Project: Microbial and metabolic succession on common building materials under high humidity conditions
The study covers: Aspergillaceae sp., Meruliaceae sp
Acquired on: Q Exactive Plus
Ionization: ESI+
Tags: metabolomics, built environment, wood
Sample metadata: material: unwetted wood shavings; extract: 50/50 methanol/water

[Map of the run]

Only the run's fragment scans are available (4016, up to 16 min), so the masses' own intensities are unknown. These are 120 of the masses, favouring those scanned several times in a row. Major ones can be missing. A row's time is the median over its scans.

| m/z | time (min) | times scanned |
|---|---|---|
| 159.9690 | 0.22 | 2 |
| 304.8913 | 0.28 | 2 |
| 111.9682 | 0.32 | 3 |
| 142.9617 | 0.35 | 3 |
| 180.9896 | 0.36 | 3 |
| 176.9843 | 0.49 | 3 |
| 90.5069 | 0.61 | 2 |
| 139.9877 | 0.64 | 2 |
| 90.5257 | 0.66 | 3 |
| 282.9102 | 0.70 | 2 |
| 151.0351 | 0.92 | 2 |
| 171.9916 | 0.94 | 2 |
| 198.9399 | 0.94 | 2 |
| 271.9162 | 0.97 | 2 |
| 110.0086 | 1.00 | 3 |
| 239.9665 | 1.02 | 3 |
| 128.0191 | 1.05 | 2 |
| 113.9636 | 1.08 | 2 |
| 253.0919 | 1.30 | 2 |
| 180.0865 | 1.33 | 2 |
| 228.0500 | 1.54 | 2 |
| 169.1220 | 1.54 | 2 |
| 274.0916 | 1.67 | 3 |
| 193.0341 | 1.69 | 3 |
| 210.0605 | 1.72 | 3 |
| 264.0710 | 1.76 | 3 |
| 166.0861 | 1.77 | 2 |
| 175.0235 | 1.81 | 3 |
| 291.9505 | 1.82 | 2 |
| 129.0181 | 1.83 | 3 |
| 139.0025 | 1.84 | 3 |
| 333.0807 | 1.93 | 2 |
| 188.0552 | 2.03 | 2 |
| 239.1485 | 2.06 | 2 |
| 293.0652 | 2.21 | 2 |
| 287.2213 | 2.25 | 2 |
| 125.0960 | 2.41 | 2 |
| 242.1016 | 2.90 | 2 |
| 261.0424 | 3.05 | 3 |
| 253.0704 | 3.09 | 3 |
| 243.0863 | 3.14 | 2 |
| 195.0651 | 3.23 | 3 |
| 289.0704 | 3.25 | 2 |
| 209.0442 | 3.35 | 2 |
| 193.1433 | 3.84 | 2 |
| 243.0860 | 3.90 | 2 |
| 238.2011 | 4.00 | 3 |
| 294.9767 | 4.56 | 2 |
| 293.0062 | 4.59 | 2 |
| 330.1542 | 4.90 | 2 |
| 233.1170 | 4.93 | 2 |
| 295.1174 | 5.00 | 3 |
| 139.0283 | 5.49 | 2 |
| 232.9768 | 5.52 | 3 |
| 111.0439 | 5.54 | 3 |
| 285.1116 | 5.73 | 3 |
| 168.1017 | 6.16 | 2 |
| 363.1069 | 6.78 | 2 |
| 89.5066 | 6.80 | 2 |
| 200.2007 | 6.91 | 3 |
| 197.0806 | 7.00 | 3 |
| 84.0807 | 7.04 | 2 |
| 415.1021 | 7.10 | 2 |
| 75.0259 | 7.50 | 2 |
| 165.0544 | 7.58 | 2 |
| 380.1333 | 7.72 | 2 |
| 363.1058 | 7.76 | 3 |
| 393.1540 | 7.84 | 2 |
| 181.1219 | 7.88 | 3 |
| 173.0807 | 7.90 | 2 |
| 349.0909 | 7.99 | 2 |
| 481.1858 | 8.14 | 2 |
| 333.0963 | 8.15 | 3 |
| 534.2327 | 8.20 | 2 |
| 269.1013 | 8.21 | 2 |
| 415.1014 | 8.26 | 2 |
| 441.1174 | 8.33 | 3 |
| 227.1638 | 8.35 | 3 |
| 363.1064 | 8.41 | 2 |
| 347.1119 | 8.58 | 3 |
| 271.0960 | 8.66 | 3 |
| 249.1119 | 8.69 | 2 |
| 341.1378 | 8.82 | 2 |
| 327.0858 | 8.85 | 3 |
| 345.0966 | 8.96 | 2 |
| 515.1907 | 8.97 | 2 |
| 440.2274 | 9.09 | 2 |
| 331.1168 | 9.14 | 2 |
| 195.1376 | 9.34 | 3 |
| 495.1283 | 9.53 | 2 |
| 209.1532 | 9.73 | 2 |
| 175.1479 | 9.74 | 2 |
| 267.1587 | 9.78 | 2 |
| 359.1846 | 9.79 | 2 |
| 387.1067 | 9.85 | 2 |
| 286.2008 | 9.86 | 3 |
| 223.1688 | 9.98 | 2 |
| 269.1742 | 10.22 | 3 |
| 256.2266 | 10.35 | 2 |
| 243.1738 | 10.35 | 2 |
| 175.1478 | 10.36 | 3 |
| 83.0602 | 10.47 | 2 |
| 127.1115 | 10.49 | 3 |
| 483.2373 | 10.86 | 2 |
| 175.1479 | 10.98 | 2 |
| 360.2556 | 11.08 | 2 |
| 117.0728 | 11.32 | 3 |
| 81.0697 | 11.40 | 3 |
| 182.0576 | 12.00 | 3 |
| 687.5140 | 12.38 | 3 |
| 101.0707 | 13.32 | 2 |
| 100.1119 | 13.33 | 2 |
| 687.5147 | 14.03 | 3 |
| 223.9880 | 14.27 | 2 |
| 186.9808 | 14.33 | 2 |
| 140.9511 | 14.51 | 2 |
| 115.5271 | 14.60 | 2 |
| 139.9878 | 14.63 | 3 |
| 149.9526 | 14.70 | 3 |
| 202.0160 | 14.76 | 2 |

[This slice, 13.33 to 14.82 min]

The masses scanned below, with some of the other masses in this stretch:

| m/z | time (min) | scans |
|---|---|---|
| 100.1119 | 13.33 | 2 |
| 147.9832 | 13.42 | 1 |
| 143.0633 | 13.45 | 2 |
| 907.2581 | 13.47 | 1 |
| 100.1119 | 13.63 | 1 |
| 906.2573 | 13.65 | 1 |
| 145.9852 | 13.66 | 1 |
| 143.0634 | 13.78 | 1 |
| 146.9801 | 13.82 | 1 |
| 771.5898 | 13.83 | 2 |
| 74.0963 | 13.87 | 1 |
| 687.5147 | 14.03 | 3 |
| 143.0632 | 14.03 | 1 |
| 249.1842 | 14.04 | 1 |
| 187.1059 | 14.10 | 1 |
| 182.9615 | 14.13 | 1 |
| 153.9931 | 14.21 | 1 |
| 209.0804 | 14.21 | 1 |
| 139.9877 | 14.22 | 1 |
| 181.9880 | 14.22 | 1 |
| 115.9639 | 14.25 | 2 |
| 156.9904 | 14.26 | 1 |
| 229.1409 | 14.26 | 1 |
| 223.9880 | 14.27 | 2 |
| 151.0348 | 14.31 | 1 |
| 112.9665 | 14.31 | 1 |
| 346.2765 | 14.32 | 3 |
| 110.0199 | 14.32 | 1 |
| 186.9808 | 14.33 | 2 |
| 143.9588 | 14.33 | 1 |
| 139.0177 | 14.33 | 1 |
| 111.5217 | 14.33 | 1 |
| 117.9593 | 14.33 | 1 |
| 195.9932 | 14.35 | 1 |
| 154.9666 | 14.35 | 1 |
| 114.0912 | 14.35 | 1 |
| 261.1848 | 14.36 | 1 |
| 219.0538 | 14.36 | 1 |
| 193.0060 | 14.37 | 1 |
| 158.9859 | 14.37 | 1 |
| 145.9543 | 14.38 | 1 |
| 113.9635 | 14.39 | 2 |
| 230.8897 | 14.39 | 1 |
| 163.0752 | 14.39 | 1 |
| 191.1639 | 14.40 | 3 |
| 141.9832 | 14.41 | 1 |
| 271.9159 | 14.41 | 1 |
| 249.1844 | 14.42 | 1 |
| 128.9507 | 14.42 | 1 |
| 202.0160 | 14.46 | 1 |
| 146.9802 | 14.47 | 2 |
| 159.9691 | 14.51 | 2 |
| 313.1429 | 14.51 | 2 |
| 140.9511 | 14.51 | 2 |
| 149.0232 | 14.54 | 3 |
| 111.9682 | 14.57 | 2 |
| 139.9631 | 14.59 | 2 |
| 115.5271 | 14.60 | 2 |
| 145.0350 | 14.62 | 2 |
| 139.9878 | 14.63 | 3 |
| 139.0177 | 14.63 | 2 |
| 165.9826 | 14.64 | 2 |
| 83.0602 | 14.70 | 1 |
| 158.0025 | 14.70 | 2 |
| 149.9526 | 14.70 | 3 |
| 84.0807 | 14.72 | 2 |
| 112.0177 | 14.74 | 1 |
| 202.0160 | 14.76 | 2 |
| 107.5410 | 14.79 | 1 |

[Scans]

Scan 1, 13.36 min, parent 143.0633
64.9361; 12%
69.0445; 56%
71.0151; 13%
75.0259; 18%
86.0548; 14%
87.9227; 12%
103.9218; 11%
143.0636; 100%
C6H11N2S+; most likely C6H10N2S as [M+H]+. No structure assigned.
Peaks:
- 143.0636: C6H11N2S+ (precursor)
- 75.0259: C3H7S+ (loss of C3H4N2)
- 69.0445: C3H5N2+ (loss of C3H6S)
Chance of each structure for C6H10N2S [M+H]+:
- 3-imidazol-1-ylpropane-1-thiol, SCCCn1ccnc1 (14%)
- 2-pyrazol-1-ylpropane-2-thiol, CC(C)(S)n1cccn1 (4%)
- 1-imidazol-1-ylpropane-2-thiol, CC(S)Cn1ccnc1 (3%)
- other (79%)

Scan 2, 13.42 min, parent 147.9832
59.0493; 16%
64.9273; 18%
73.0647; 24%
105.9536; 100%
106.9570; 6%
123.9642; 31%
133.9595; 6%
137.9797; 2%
Reads as inorganic or metal-containing ion.

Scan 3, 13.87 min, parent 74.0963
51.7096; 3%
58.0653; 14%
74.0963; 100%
The ion is C4H12N+. Possibly formed in the source.
Peaks:
- 74.0963: C4H12N+ (precursor)
- 58.0653: C3H8N+ (loss of CH4)

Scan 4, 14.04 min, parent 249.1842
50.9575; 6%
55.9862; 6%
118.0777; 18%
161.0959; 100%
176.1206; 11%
C16H25O2+; most likely C16H24O2 as [M+H]+. No structure assigned. This scan alone may not settle the call.
Peaks:
- 161.0959: C11H13O+ (loss of C5H12O)
- 118.0777: C9H10+•

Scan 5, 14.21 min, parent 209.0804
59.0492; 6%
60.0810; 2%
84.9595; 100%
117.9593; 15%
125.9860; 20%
Tentative composition C11H13O4+. Some main peaks are unassigned, so the spectrum may be mixed.

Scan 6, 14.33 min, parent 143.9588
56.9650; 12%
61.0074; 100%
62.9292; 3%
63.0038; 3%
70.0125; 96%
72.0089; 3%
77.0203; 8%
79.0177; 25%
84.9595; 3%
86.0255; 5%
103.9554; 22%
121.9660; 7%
Reads as inorganic or metal-containing ion. This scan alone may not settle the call.

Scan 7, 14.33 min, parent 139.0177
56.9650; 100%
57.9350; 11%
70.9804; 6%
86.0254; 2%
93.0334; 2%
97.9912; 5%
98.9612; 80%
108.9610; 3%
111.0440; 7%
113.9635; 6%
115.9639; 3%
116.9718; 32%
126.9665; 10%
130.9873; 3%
Reads as inorganic or metal-containing ion.

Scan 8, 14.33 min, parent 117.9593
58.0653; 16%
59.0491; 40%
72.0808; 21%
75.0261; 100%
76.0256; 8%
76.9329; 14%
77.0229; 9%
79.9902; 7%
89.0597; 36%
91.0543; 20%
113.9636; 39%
No annotation.

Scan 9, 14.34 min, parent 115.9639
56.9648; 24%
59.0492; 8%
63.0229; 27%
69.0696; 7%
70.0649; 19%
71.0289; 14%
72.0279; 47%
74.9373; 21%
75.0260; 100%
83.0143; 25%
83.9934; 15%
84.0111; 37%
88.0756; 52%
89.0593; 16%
Unknown.

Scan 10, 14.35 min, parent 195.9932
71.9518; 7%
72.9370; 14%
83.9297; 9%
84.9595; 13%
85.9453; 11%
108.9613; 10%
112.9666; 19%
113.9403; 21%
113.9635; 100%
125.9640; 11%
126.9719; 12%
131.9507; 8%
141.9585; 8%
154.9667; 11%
Reads as inorganic or metal-containing ion.

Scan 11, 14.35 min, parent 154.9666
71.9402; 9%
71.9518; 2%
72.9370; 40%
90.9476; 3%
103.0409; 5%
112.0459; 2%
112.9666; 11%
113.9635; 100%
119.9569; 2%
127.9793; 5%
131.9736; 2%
Reads as inorganic or metal-containing ion.

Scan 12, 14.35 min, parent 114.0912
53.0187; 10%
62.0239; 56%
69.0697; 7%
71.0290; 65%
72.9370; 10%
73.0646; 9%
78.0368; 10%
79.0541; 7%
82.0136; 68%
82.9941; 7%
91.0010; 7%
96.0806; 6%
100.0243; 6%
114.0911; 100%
The ion is C6H12NO+. Some main peaks are unassigned, so the spectrum may be mixed.

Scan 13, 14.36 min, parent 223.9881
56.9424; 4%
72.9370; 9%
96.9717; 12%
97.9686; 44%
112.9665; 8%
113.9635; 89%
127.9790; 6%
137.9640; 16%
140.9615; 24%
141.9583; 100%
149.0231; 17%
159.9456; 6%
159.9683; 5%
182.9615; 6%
Reads as inorganic or metal-containing ion.

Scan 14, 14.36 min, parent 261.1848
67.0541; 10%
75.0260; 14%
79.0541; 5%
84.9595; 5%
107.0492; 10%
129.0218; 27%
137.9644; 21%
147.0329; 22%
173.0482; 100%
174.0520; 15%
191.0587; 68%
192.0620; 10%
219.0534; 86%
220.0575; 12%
Small ions: 107.0492 C7H7O+, 79.0541 C6H7+, 67.0541 C5H7+.

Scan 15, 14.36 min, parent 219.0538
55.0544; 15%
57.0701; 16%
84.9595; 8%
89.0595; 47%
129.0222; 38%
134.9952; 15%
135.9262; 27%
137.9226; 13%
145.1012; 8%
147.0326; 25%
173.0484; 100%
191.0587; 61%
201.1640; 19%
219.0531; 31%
Likely calcium adduct ion: CaC8H14NO2Na+.

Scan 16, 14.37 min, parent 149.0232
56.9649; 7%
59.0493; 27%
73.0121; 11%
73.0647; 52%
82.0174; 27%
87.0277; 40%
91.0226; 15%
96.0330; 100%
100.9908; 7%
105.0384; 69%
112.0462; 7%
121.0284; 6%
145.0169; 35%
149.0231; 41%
Tentative composition C8H5O3+. This scan alone may not settle the call. Some main peaks are unassigned, so the spectrum may be mixed.

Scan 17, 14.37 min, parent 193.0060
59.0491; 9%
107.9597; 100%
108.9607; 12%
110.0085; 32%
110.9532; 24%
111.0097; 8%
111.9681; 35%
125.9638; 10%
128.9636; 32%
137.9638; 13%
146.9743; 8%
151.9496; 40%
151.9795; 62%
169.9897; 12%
Reads as inorganic or metal-containing ion.

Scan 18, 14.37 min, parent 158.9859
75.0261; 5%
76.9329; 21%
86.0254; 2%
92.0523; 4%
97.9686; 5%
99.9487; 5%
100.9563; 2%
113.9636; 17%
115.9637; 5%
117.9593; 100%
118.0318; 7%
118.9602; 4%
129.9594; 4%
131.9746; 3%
Reads as inorganic or metal-containing ion.

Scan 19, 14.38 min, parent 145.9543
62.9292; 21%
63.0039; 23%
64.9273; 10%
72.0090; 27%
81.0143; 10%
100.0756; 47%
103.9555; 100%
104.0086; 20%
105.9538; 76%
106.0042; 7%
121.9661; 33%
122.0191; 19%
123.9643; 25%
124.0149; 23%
Reads as inorganic or metal-containing ion.

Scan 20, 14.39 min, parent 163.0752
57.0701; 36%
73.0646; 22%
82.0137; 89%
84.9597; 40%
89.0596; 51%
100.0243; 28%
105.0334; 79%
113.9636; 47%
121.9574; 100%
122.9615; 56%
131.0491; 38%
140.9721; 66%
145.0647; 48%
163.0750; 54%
C10H11O2+; most likely C10H10O2 as [M+H]+. No structure assigned. Some main peaks are unassigned, so the spectrum may be mixed.

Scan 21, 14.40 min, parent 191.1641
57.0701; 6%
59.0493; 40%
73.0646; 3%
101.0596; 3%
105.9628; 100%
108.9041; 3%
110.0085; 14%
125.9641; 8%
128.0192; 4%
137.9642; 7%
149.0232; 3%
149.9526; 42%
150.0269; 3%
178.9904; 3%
C10H23O3+; most likely C10H22O3 as [M+H]+. No structure assigned. Some main peaks are unassigned, so the spectrum may be mixed.

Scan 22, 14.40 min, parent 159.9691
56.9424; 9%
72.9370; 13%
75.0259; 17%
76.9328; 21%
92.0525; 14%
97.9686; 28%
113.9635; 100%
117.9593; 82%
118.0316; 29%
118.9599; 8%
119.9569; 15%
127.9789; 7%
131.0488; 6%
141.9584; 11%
Reads as inorganic or metal-containing ion.

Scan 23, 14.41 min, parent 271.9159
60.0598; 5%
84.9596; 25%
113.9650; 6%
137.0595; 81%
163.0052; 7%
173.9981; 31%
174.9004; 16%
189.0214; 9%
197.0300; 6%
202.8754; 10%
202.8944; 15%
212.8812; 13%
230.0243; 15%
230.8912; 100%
Reads as inorganic or metal-containing ion. This scan alone may not settle the call.

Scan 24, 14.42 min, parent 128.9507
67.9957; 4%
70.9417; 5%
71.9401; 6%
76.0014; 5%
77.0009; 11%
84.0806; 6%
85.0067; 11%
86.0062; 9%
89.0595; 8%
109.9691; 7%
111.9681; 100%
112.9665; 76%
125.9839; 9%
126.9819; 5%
No confident match or formula.

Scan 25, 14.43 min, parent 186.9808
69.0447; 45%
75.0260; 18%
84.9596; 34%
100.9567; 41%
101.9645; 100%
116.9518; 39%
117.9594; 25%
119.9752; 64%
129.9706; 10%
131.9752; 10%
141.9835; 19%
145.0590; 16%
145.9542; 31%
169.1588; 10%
Reads as inorganic or metal-containing ion.

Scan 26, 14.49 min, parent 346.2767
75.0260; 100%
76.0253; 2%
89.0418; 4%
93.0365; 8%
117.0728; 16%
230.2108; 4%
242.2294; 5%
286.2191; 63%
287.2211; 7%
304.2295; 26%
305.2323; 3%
C19H40NO2S+ fits the precursor's mass; [M+H]+ of C19H39NO2S. Structure not assigned.
Peaks:
- 304.2295: C16H34NO2S+ (loss of C3H6)
- 286.2191: C16H32NOS+ (loss of C3H8O)
- 117.0728: C6H13S+
- 93.0365: C3H9OS+
- 89.0418: C4H9S+
- 75.0260: C3H7S+

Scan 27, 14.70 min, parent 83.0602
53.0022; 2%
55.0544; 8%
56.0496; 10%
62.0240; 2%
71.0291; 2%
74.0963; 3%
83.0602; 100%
C4H7N2+; most likely C4H6N2 as [M+H]+. No structure assigned.

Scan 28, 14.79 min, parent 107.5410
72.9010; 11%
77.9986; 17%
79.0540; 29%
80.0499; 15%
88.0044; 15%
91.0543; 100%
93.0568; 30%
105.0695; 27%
No annotation.

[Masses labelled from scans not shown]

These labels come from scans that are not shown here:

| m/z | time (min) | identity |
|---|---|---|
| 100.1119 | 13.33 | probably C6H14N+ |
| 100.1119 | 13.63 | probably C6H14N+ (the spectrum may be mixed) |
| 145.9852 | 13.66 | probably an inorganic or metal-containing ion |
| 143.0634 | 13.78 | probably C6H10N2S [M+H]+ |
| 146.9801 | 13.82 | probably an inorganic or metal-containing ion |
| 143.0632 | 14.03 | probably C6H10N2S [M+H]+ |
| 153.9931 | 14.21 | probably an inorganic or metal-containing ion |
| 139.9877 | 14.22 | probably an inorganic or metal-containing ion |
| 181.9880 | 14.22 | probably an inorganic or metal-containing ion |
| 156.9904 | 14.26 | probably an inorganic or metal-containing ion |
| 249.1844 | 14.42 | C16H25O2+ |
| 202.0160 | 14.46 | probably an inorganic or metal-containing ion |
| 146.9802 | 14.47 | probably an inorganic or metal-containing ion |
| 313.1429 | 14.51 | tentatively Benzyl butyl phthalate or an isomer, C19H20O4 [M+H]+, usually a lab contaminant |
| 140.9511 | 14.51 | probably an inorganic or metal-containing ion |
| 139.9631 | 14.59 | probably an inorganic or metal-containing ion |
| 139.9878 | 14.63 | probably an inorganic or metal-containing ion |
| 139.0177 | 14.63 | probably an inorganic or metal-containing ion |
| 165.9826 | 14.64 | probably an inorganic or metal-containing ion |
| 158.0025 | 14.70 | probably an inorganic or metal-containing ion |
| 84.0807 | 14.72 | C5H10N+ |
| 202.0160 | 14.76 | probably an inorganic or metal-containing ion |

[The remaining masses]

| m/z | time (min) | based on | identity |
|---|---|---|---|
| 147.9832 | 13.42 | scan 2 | probably an inorganic or metal-containing ion |
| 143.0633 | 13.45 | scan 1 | probably C6H10N2S [M+H]+ |
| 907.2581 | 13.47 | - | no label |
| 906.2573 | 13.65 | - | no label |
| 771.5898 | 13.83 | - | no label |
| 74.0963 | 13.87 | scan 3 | probably C4H12N+ |
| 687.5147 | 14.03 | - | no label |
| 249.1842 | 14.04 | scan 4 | probably C16H24O2 [M+H]+ |
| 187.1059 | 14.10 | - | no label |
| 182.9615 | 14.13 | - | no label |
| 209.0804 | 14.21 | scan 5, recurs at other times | tentatively C11H13O4+ (the spectrum may be mixed) (perhaps background, or a peak's tail) |
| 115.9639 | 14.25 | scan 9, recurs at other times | no label (perhaps background, or a peak's tail) |
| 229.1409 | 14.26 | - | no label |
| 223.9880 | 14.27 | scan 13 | probably an inorganic or metal-containing ion |
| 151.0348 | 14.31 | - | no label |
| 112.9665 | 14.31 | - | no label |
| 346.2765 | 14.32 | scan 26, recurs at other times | probably C19H39NO2S [M+H]+ (perhaps background, or a peak's tail) |
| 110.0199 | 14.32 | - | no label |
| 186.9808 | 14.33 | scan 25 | probably an inorganic or metal-containing ion |
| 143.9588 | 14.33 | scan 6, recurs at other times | probably an inorganic or metal-containing ion (perhaps background, or a peak's tail) |
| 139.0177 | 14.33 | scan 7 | probably an inorganic or metal-containing ion |
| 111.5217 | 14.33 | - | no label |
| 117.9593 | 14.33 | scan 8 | no label |
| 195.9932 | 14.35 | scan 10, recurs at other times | probably an inorganic or metal-containing ion (perhaps background, or a peak's tail) |
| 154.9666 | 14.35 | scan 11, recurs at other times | probably an inorganic or metal-containing ion (perhaps background, or a peak's tail) |
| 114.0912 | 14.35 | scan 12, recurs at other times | probably C6H12NO+ (the spectrum may be mixed) (perhaps background, or a peak's tail) |
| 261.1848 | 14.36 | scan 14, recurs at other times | no label (perhaps background, or a peak's tail) |
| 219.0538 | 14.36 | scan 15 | probably a calcium adduct ion |
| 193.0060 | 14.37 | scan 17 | probably an inorganic or metal-containing ion |
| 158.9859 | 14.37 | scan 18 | probably an inorganic or metal-containing ion |
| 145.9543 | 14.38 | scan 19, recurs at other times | probably an inorganic or metal-containing ion (perhaps background, or a peak's tail) |
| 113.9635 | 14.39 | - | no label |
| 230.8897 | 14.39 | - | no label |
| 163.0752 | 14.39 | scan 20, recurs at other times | probably C10H10O2 [M+H]+ (the spectrum may be mixed) (perhaps background, or a peak's tail) |
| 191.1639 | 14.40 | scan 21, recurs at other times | probably C10H22O3 [M+H]+ (the spectrum may be mixed) (perhaps background, or a peak's tail) |
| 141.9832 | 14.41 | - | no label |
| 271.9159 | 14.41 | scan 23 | probably an inorganic or metal-containing ion |
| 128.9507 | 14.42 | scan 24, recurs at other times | no label (perhaps background, or a peak's tail) |
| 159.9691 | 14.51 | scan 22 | probably an inorganic or metal-containing ion |
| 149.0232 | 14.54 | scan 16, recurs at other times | tentatively C8H5O3+ (the spectrum may be mixed) (perhaps background, or a peak's tail) |
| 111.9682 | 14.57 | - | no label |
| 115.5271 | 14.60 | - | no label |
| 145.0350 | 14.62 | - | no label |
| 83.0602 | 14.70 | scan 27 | probably C4H6N2 [M+H]+ |
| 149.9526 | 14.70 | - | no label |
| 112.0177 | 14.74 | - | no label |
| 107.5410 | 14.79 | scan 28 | no label |